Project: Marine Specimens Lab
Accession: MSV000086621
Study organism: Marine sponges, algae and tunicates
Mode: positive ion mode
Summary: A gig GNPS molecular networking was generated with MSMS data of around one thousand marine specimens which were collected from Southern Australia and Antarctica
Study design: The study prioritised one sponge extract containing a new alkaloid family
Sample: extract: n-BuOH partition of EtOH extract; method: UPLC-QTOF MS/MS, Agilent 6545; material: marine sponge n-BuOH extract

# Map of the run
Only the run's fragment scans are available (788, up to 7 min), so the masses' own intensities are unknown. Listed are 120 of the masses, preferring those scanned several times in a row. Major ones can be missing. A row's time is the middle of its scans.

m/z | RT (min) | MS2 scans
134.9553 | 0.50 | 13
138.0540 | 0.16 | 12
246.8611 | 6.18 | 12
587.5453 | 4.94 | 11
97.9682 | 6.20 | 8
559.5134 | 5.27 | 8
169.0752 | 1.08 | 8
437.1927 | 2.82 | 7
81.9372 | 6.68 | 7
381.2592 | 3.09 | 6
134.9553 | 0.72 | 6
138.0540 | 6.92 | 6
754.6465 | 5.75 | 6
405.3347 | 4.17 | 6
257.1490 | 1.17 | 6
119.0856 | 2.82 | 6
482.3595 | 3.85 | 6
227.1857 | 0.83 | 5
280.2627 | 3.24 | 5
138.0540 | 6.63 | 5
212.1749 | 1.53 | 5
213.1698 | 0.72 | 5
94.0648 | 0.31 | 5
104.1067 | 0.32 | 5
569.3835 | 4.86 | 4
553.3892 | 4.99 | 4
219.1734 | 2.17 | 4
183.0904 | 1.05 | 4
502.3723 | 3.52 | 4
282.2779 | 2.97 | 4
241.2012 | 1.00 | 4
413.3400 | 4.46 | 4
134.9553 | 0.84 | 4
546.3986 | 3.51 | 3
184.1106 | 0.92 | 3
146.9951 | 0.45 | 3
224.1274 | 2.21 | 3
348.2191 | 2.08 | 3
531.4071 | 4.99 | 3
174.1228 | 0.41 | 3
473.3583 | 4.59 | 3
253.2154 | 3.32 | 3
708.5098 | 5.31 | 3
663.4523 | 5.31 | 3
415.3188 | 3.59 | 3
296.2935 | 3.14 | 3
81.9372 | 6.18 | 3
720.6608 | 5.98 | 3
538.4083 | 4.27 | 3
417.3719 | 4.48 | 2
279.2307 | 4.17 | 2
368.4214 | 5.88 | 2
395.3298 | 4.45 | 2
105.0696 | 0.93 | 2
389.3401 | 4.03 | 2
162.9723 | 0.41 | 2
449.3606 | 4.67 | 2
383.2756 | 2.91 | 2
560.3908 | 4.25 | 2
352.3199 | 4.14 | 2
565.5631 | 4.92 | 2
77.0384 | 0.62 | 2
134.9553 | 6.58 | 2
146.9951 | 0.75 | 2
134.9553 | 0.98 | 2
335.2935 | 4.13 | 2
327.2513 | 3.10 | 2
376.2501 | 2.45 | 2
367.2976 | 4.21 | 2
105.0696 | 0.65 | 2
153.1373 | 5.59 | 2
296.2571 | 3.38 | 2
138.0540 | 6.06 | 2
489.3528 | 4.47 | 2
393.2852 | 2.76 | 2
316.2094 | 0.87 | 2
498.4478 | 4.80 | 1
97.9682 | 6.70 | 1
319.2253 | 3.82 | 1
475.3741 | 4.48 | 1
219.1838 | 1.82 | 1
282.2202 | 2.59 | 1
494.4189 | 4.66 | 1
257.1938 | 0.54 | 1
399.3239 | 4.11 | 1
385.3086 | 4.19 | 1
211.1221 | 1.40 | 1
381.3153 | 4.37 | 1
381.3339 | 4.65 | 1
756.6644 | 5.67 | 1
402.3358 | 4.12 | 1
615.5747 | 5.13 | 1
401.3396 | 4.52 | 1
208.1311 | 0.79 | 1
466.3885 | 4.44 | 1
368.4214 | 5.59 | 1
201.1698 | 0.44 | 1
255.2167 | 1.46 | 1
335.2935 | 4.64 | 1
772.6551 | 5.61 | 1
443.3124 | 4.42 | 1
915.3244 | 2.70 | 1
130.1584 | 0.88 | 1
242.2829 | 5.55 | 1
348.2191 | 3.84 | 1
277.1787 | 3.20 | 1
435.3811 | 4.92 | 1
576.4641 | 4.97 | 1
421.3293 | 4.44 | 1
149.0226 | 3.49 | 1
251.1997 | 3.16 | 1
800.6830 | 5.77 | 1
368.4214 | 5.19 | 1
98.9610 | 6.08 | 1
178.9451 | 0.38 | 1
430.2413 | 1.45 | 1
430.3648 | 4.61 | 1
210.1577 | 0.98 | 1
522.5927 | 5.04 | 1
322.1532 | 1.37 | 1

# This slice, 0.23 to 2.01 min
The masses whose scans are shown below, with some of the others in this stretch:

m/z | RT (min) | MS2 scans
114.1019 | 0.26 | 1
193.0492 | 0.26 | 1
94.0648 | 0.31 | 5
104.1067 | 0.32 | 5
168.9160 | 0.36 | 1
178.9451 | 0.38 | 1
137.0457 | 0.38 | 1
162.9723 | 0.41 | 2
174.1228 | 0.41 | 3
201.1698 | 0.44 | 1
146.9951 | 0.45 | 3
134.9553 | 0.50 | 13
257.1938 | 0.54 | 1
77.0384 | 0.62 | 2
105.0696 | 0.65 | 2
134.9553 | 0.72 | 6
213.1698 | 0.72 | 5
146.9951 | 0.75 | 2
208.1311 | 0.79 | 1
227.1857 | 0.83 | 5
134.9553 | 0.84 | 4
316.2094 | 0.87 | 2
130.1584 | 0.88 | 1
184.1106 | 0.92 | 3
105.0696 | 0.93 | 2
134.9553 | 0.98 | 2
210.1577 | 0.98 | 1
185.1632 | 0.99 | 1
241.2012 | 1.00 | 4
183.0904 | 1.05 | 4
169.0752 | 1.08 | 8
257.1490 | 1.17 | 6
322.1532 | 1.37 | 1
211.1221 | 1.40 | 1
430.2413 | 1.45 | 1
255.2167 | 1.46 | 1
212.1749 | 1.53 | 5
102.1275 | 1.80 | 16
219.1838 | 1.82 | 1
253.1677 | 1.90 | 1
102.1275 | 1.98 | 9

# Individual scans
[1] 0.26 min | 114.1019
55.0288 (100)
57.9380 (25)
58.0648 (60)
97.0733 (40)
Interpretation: Ion C5H12N3+, likely [M+H]+ of C5H11N3; structure open. (p = 0.90).
Structure candidates for C5H11N3 [M+H]+, most likely first: N'-amino-2-methyl-N-methylidenepropanimidamide, C=NC(=NN)C(C)C, p=14%; 2-imino-1-N'-propylethene-1,1-diamine, CCCNC(N)=C=N, p=5%; pyrrolidine-1-carboximidamide, N=C(N)N1CCCC1, p=4%; none of these, p=77%
Peak formulas, by exact mass: 55.0288 C2H3N2+; 58.0648 C3H8N+

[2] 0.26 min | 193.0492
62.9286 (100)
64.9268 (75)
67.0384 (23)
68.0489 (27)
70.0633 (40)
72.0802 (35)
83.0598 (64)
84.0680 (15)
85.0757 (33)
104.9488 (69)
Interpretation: By mass alone: 85.0757 C4H9N2+.

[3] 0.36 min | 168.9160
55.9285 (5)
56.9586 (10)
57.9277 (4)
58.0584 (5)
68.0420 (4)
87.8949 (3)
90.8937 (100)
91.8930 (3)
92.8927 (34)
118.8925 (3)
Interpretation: Reads as inorganic or metal-containing ion. This scan alone may not settle the call. (p = 0.78)

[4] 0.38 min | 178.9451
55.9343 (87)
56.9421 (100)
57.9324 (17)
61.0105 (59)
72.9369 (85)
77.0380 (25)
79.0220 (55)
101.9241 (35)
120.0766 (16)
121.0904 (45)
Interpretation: Reads as inorganic or metal-containing ion. This scan alone may not settle the call. (p = 0.78)

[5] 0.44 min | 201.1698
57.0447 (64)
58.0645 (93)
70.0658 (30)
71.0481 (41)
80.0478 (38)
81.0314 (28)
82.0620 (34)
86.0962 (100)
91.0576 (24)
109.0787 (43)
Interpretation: Tentative formulas, best first: C9H21N4O+ 0.22. By mass alone: 86.0962 C5H12N+, 70.0658 C4H8N+, 58.0645 C3H8N+, 57.0447 C2H5N2+. Possible markers: 86.0962 (leucine or isoleucine immonium), 70.0658 (proline immonium).

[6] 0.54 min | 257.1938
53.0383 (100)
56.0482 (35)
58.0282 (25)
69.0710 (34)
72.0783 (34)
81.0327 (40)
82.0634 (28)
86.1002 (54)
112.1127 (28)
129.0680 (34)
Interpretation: By mass alone: 69.0710 C5H9+, 56.0482 C3H6N+.

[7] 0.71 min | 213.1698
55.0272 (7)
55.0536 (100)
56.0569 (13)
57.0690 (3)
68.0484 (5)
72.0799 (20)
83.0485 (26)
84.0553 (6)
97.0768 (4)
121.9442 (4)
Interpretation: Ion C10H21N4O+, likely [M+H]+ of C10H20N4O; structure open. (p = 0.98).
Structure candidates for C10H20N4O [M+H]+, most likely first: CC(C)=CC(=O)NCCCCNC(=N)N (in silico), p=13%; CC=C(C)C(=O)NCCCCNC(=N)N (in silico), p=9%; none of these, p=78%
Peak formulas, by exact mass: 55.0536 C4H7+; 68.0484 C4H6N+; 72.0799 C4H10N+; 83.0485 C5H7O+; 84.0553 C3H6N3+; 97.0768 C5H9N2+

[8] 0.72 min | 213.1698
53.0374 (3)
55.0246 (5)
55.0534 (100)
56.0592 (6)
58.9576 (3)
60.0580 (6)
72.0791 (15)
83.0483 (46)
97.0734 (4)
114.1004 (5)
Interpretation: Ion C10H21N4O+, likely [M+H]+ of C10H20N4O; structure open. (p = 0.99).
Structure candidates for C10H20N4O [M+H]+, most likely first: CC(C)=CC(=O)NCCCCNC(=N)N (in silico), p=13%; CC=C(C)C(=O)NCCCCNC(=N)N (in silico), p=9%; none of these, p=78%
Peak formulas, by exact mass: 55.0534 C4H7+; 83.0483 C5H7O+

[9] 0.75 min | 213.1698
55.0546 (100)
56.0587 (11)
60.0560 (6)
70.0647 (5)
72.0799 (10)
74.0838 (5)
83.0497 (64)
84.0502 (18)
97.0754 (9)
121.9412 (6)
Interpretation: Ion C10H21N4O+, likely [M+H]+ of C10H20N4O; structure open. (p = 0.98).
Structure candidates for C10H20N4O [M+H]+, most likely first: CC(C)=CC(=O)NCCCCNC(=N)N (in silico), p=13%; CC=C(C)C(=O)NCCCCNC(=N)N (in silico), p=9%; none of these, p=78%
Peak formulas, by exact mass: 55.0546 C4H7+; 70.0647 C4H8N+; 72.0799 C4H10N+; 83.0497 C5H7O+; 97.0754 C5H9N2+

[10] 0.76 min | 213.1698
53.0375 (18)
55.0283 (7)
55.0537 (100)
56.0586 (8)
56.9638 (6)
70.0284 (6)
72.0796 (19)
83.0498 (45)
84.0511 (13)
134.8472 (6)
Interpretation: Ion C10H21N4O+, likely [M+H]+ of C10H20N4O; structure open. (p = 0.95).
Structure candidates for C10H20N4O [M+H]+, most likely first: CC(C)=CC(=O)NCCCCNC(=N)N (in silico), p=13%; CC=C(C)C(=O)NCCCCNC(=N)N (in silico), p=9%; none of these, p=78%
Peak formulas, by exact mass: 53.0375 C4H5+; 55.0283 C2H3N2+; 55.0537 C4H7+; 70.0284 C3H4NO+; 72.0796 C4H10N+; 83.0498 C5H7O+

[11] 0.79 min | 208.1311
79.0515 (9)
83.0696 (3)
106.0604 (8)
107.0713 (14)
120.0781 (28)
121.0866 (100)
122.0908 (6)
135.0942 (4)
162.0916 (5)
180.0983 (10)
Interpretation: Ion formula C12H18NO2+; adduct and structure open. This scan alone may not settle the call. Some main peaks are unassigned, so the spectrum may be mixed.

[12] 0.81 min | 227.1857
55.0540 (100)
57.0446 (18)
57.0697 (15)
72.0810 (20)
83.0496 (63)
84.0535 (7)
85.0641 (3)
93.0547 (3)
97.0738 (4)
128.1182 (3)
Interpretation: Ion C11H23N4O+, likely [M+H]+ of C11H22N4O; structure open. (p = 0.94).
Peak formulas, by exact mass: 55.0540 C4H7+; 57.0446 C2H5N2+; 57.0697 C4H9+; 72.0810 C4H10N+; 83.0496 C5H7O+

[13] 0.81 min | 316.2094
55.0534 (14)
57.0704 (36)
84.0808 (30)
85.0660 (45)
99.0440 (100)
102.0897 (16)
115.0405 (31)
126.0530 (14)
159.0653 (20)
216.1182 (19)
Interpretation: Ion C16H30NO5+, likely [M+H]+ of C16H29NO5; structure open. (p = 0.95).
Structure candidates for C16H29NO5 [M+H]+, most likely first: COC(=O)CCC(=O)OCCN1C(C)(C)CC(O)CC1(C)C, p=49%; C=C(CC(=O)OC)OOCCN1C(C)(C)CC(O)CC1(C)C, p=15%; COC(=O)CCC(=O)OCCN1C(C)(C)CCC(O)C1(C)C, p=6%; none of these, p=30%
Peak formulas, by exact mass: 55.0534 C4H7+; 57.0704 C4H9+; 84.0808 C5H10N+; 85.0660 C5H9O+; 99.0440 C5H7O2+; 102.0897 C5H12NO+; 159.0653 C7H11O4+

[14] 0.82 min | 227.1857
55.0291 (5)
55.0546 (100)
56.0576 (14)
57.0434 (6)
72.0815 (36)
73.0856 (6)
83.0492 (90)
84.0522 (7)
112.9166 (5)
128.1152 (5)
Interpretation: Ion C11H23N4O+, likely [M+H]+ of C11H22N4O; structure open. (p = 0.95).
Peak formulas, by exact mass: 55.0291 C2H3N2+; 55.0546 C4H7+; 57.0434 C2H5N2+; 72.0815 C4H10N+; 83.0492 C5H7O+

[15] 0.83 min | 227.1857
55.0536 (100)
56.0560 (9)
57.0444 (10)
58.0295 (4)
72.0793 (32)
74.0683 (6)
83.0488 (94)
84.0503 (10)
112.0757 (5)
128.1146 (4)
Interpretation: Ion C11H23N4O+, likely [M+H]+ of C11H22N4O; structure open. (p = 0.96).
Peak formulas, by exact mass: 55.0536 C4H7+; 57.0444 C2H5N2+; 72.0793 C4H10N+; 83.0488 C5H7O+; 112.0757 C6H10NO+

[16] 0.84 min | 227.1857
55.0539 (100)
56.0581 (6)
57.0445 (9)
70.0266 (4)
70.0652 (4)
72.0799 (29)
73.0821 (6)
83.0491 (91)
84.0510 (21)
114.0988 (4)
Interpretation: Ion C11H23N4O+, likely [M+H]+ of C11H22N4O; structure open. (p = 0.96).
Peak formulas, by exact mass: 55.0539 C4H7+; 57.0445 C2H5N2+; 70.0652 C4H8N+; 72.0799 C4H10N+; 83.0491 C5H7O+

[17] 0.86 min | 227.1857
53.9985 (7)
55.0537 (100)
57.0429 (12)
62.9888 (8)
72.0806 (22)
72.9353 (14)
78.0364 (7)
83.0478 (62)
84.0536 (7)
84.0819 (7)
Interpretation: Ion C11H23N4O+, likely [M+H]+ of C11H22N4O; structure open. (p = 0.93).
Peak formulas, by exact mass: 53.9985 C2NO+; 55.0537 C4H7+; 72.0806 C4H10N+; 84.0819 C5H10N+

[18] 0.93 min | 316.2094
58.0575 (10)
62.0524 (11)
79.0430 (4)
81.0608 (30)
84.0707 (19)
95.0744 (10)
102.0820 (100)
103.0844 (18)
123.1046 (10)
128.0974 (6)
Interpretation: Best ion formula, uncertain: C16H30NO5+. This scan alone may not settle the call. Some main peaks are unassigned, so the spectrum may be mixed.

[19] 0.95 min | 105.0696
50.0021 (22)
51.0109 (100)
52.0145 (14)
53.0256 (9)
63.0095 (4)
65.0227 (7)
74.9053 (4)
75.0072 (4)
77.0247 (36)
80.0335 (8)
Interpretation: Best ion formula, uncertain: C8H9+. Some main peaks are unassigned, so the spectrum may be mixed.

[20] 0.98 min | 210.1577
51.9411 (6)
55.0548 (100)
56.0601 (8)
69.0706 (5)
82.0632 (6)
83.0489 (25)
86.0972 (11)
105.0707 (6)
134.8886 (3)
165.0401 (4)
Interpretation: Tentative formulas, best first: C11H20N3O+ 0.09. By mass alone: 86.0972 C5H12N+, 55.0548 C4H7+.

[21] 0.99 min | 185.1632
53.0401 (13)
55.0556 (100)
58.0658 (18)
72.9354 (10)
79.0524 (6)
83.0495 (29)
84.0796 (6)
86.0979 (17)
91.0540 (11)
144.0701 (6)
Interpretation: Tentative formulas, best first: C10H21N2O+ 0.26. By mass alone: 84.0796 C5H10N+.

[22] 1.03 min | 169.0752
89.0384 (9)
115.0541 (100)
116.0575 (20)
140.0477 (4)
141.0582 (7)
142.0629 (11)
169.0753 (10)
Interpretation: Tentative formulas, best first: C11H9N2+ 0.88. The first would be C11H8N2 as [M+H]+. Assuming C11H9N2+: fragment formulas: 115.0541 C9H7+, 89.0384 C7H5+.

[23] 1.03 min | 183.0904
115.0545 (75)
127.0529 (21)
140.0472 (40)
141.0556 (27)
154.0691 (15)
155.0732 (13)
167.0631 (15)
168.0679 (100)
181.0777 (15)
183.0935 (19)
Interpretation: Likely Harman, Cc1nccc2c1[nH]c1ccccc12 (C12H10N2, [M+H]+). This scan alone may not settle the call. (p = 0.74).
Structure candidates for C12H10N2 [M+H]+, most likely first: Harman, Cc1nccc2c1[nH]c1ccccc12, p=74%; none of these, p=26%
Peak formulas, by exact mass: 115.0545 C9H7+; 127.0529 C10H7+; 183.0935 precursor

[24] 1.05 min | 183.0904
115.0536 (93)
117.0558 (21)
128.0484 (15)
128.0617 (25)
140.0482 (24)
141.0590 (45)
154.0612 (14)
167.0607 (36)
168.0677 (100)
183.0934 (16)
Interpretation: Ion C12H11N2+, likely [M+H]+ of C12H10N2; structure open. (p = 0.98).
Structure candidates for C12H10N2 [M+H]+, most likely first: Harman, Cc1nccc2c1[nH]c1ccccc12, p=32%; none of these, p=68%
Peak formulas, by exact mass: 115.0536 C9H7+; 128.0484 C9H6N+; 140.0482 C10H6N+; 167.0607 C11H7N2+; 183.0934 precursor

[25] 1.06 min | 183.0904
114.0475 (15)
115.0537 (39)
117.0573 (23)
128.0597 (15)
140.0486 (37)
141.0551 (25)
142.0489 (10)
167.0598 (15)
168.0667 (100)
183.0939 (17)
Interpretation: Ion C12H11N2+, likely [M+H]+ of C12H10N2; structure open. (p = 0.97).
Structure candidates for C12H10N2 [M+H]+, most likely first: Harman, Cc1nccc2c1[nH]c1ccccc12, p=32%; none of these, p=68%
Peak formulas, by exact mass: 115.0537 C9H7+; 140.0486 C10H6N+; 167.0598 C11H7N2+

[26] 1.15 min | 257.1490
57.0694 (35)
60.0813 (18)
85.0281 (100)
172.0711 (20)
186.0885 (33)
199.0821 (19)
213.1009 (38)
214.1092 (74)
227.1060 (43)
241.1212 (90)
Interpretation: By mass alone: 60.0813 C3H10N+, 57.0694 C4H9+.

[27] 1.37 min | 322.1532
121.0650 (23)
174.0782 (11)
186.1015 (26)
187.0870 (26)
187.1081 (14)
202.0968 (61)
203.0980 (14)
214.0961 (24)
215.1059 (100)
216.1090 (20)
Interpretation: Ion C19H20N3O2+, likely [M+H]+ of C19H19N3O2; structure open. (p = 0.98).
Structure candidates for C19H19N3O2 [M+H]+, most likely first: Makaluvamine K, Cn1cc2c3c1C(=O)C(NCCc1ccc(O)cc1)=CC3=NCC2, p=30%; CN1CCC2=CN=C3C(=O)C(NCCc4ccc(O)cc4)=CC1=C23, p=29%; none of these, p=41%
Peak formulas, by exact mass: 121.0650 C8H9O+; 186.1015 C11H12N3+; 187.0870 C11H11N2O+; 202.0968 C11H12N3O+; 214.0961 C12H12N3O+; 215.1059 C14H15O2+

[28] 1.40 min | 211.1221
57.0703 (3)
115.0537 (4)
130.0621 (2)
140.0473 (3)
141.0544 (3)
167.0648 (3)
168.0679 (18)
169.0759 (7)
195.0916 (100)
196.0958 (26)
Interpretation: Ion C14H15N2+, likely [M+H]+ of C14H14N2; structure open. (p = 0.94).
Structure candidates for C14H14N2 [M+H]+, most likely first: 1-propan-2-yl-9H-pyrido[3,4-b]indole, CC(C)c1nccc2c1[nH]c1ccccc12, p=14%; none of these, p=86%
Peak formulas, by exact mass: 169.0759 C11H9N2+; 195.0916 C13H11N2+

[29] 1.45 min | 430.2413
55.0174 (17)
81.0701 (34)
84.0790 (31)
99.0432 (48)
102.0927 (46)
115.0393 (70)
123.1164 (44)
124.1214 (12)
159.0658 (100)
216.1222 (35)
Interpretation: Likely COC(=O)CCC(=O)OCCN1C(C)(C)CC(OC(=O)CCC(=O)OC)CC1(C)C (C21H35NO8, [M+H]+). (p = 0.73).
Structure candidates for C21H35NO8 [M+H]+, most likely first: COC(=O)CCC(=O)OCCN1C(C)(C)CC(OC(=O)CCC(=O)OC)CC1(C)C, p=73%; none of these, p=27%
Peak formulas, by exact mass: 55.0174 C3H3O+; 81.0701 C6H9+; 99.0432 C5H7O2+; 102.0927 C5H12NO+; 115.0393 C5H7O3+ (*C(=O)CCC(=O)OC); 123.1164 C9H15+; 159.0658 C7H11O4+ (*CCOC(=O)CCC(=O)OC); 216.1222 C10H18NO4+

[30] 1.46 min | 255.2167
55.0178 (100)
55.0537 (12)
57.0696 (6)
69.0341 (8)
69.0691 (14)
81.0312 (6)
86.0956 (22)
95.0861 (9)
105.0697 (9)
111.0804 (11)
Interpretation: Tentative formulas, best first: C13H27N4O+ 0.23. By mass alone: 95.0861 C7H11+, 86.0956 C5H12N+, 55.0537 C4H7+, 55.0178 C3H3O+. Possible markers: 86.0956 (leucine or isoleucine immonium).

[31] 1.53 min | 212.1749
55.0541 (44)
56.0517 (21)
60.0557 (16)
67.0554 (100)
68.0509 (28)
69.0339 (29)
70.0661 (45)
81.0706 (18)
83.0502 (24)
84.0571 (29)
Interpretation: Ion C11H22N3O+, likely [M+H]+ of C11H21N3O; structure open. (p = 0.78).
Structure candidates for C11H21N3O [M+H]+, most likely first: 6-epi-monanchorin, CCCCCC1OC2CCC1NC(=N)N2, p=26%; 5-pentyl-9-oxa-2,4-diazabicyclo[4.2.1]non-2-en-3-amine, CCCCCC1N=C(N)NC2CCC1O2, p=9%; none of these, p=65%
Peak formulas, by exact mass: 55.0541 C4H7+; 67.0554 C5H7+; 68.0509 C4H6N+; 69.0339 C4H5O+; 70.0661 C4H8N+; 81.0706 C6H9+; 83.0502 C5H7O+

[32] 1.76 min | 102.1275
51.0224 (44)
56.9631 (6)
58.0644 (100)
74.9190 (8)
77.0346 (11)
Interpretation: Ion C6H16N+, likely [M+H]+ of C6H15N; structure open. (p = 0.92).
Structure candidates, most likely first: Triethylamine, CCN(CC)CC as [M+H]+, p=40%; trimethyl(propyl)azanium, CCC[N+](C)(C)C as [M]+, p=22%; N,N-dimethylbutylamine, CCCCN(C)C as [M+H]+, p=5%; diethyl(dimethyl)azanium, CC[N+](C)(C)CC as [M]+, p=4%; none of these, p=29%
Peak formulas, by exact mass: 58.0644 C3H8N+

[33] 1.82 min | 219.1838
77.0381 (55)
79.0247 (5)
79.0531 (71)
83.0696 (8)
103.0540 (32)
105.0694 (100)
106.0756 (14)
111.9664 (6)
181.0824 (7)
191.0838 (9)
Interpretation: Ion C14H23N2+, likely [M+H]+ of C14H22N2; structure open. (p = 0.81).
Peak formulas, by exact mass: 77.0381 C6H5+; 79.0531 C6H7+; 103.0540 C8H7+; 105.0694 C8H9+

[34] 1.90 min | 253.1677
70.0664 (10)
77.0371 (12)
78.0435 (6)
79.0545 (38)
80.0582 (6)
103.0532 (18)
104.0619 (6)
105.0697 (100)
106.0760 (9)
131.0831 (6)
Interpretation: Ion formula C17H21N2+; adduct and structure open. (p = 0.96).
Peak formulas, by exact mass: 70.0664 C4H8N+; 77.0371 C6H5+; 79.0545 C6H7+; 103.0532 C8H7+; 105.0697 C8H9+

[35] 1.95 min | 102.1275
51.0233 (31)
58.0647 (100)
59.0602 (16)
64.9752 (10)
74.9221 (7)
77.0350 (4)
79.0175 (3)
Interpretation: Ion C6H16N+, likely [M+H]+ of C6H15N; structure open. (p = 0.90).
Structure candidates, most likely first: Triethylamine, CCN(CC)CC as [M+H]+, p=40%; trimethyl(propyl)azanium, CCC[N+](C)(C)C as [M]+, p=22%; N,N-dimethylbutylamine, CCCCN(C)C as [M+H]+, p=5%; diethyl(dimethyl)azanium, CC[N+](C)(C)CC as [M]+, p=4%; none of these, p=29%
Peak formulas, by exact mass: 58.0647 C3H8N+

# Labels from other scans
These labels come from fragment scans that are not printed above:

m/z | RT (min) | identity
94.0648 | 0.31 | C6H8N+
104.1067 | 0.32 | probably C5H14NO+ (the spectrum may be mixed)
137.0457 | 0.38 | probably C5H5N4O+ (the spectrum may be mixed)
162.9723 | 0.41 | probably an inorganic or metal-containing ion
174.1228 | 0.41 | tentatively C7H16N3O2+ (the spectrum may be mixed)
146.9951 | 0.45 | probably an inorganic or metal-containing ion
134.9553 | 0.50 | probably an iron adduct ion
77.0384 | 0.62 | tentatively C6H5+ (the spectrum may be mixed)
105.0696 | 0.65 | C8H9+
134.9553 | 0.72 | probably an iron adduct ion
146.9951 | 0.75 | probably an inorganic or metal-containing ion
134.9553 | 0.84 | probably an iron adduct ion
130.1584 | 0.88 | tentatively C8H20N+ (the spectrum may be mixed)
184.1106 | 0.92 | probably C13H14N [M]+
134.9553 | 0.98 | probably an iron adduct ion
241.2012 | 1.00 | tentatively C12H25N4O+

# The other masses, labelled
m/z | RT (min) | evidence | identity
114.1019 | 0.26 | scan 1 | probably C5H11N3 [M+H]+
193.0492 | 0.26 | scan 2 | unlabelled
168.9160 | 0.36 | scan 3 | probably an inorganic or metal-containing ion
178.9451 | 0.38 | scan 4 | probably an inorganic or metal-containing ion
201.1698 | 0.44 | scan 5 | unlabelled
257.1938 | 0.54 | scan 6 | unlabelled
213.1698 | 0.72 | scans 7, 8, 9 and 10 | probably C10H20N4O [M+H]+
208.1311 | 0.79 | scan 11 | probably C12H18NO2+ (the spectrum may be mixed)
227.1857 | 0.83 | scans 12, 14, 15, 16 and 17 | probably C11H22N4O [M+H]+
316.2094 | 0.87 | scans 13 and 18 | probably C16H29NO5 [M+H]+
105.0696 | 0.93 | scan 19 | tentatively C8H9+ (the spectrum may be mixed)
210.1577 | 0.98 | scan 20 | unlabelled
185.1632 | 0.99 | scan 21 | unlabelled
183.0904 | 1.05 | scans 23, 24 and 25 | likely Harman, C12H10N2 [M+H]+
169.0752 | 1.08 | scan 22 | unlabelled
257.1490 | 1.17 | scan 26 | unlabelled
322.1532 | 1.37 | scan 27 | probably C19H19N3O2 [M+H]+
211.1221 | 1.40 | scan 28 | probably C14H14N2 [M+H]+
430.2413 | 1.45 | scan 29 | likely COC(=O)CCC(=O)OCCN1C(C)(C)CC(OC(=O)CCC(=O)OC)CC1(C)C, C21H35NO8 [M+H]+, usually a lab contaminant
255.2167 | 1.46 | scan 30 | unlabelled
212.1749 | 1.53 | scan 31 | probably C11H21N3O [M+H]+
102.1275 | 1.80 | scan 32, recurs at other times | probably C6H15N [M+H]+ (perhaps background, or a peak's tail)
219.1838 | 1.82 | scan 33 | probably C14H22N2 [M+H]+
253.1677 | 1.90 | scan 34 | C17H21N2+
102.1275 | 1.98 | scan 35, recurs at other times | probably C6H15N [M+H]+ (perhaps background, or a peak's tail)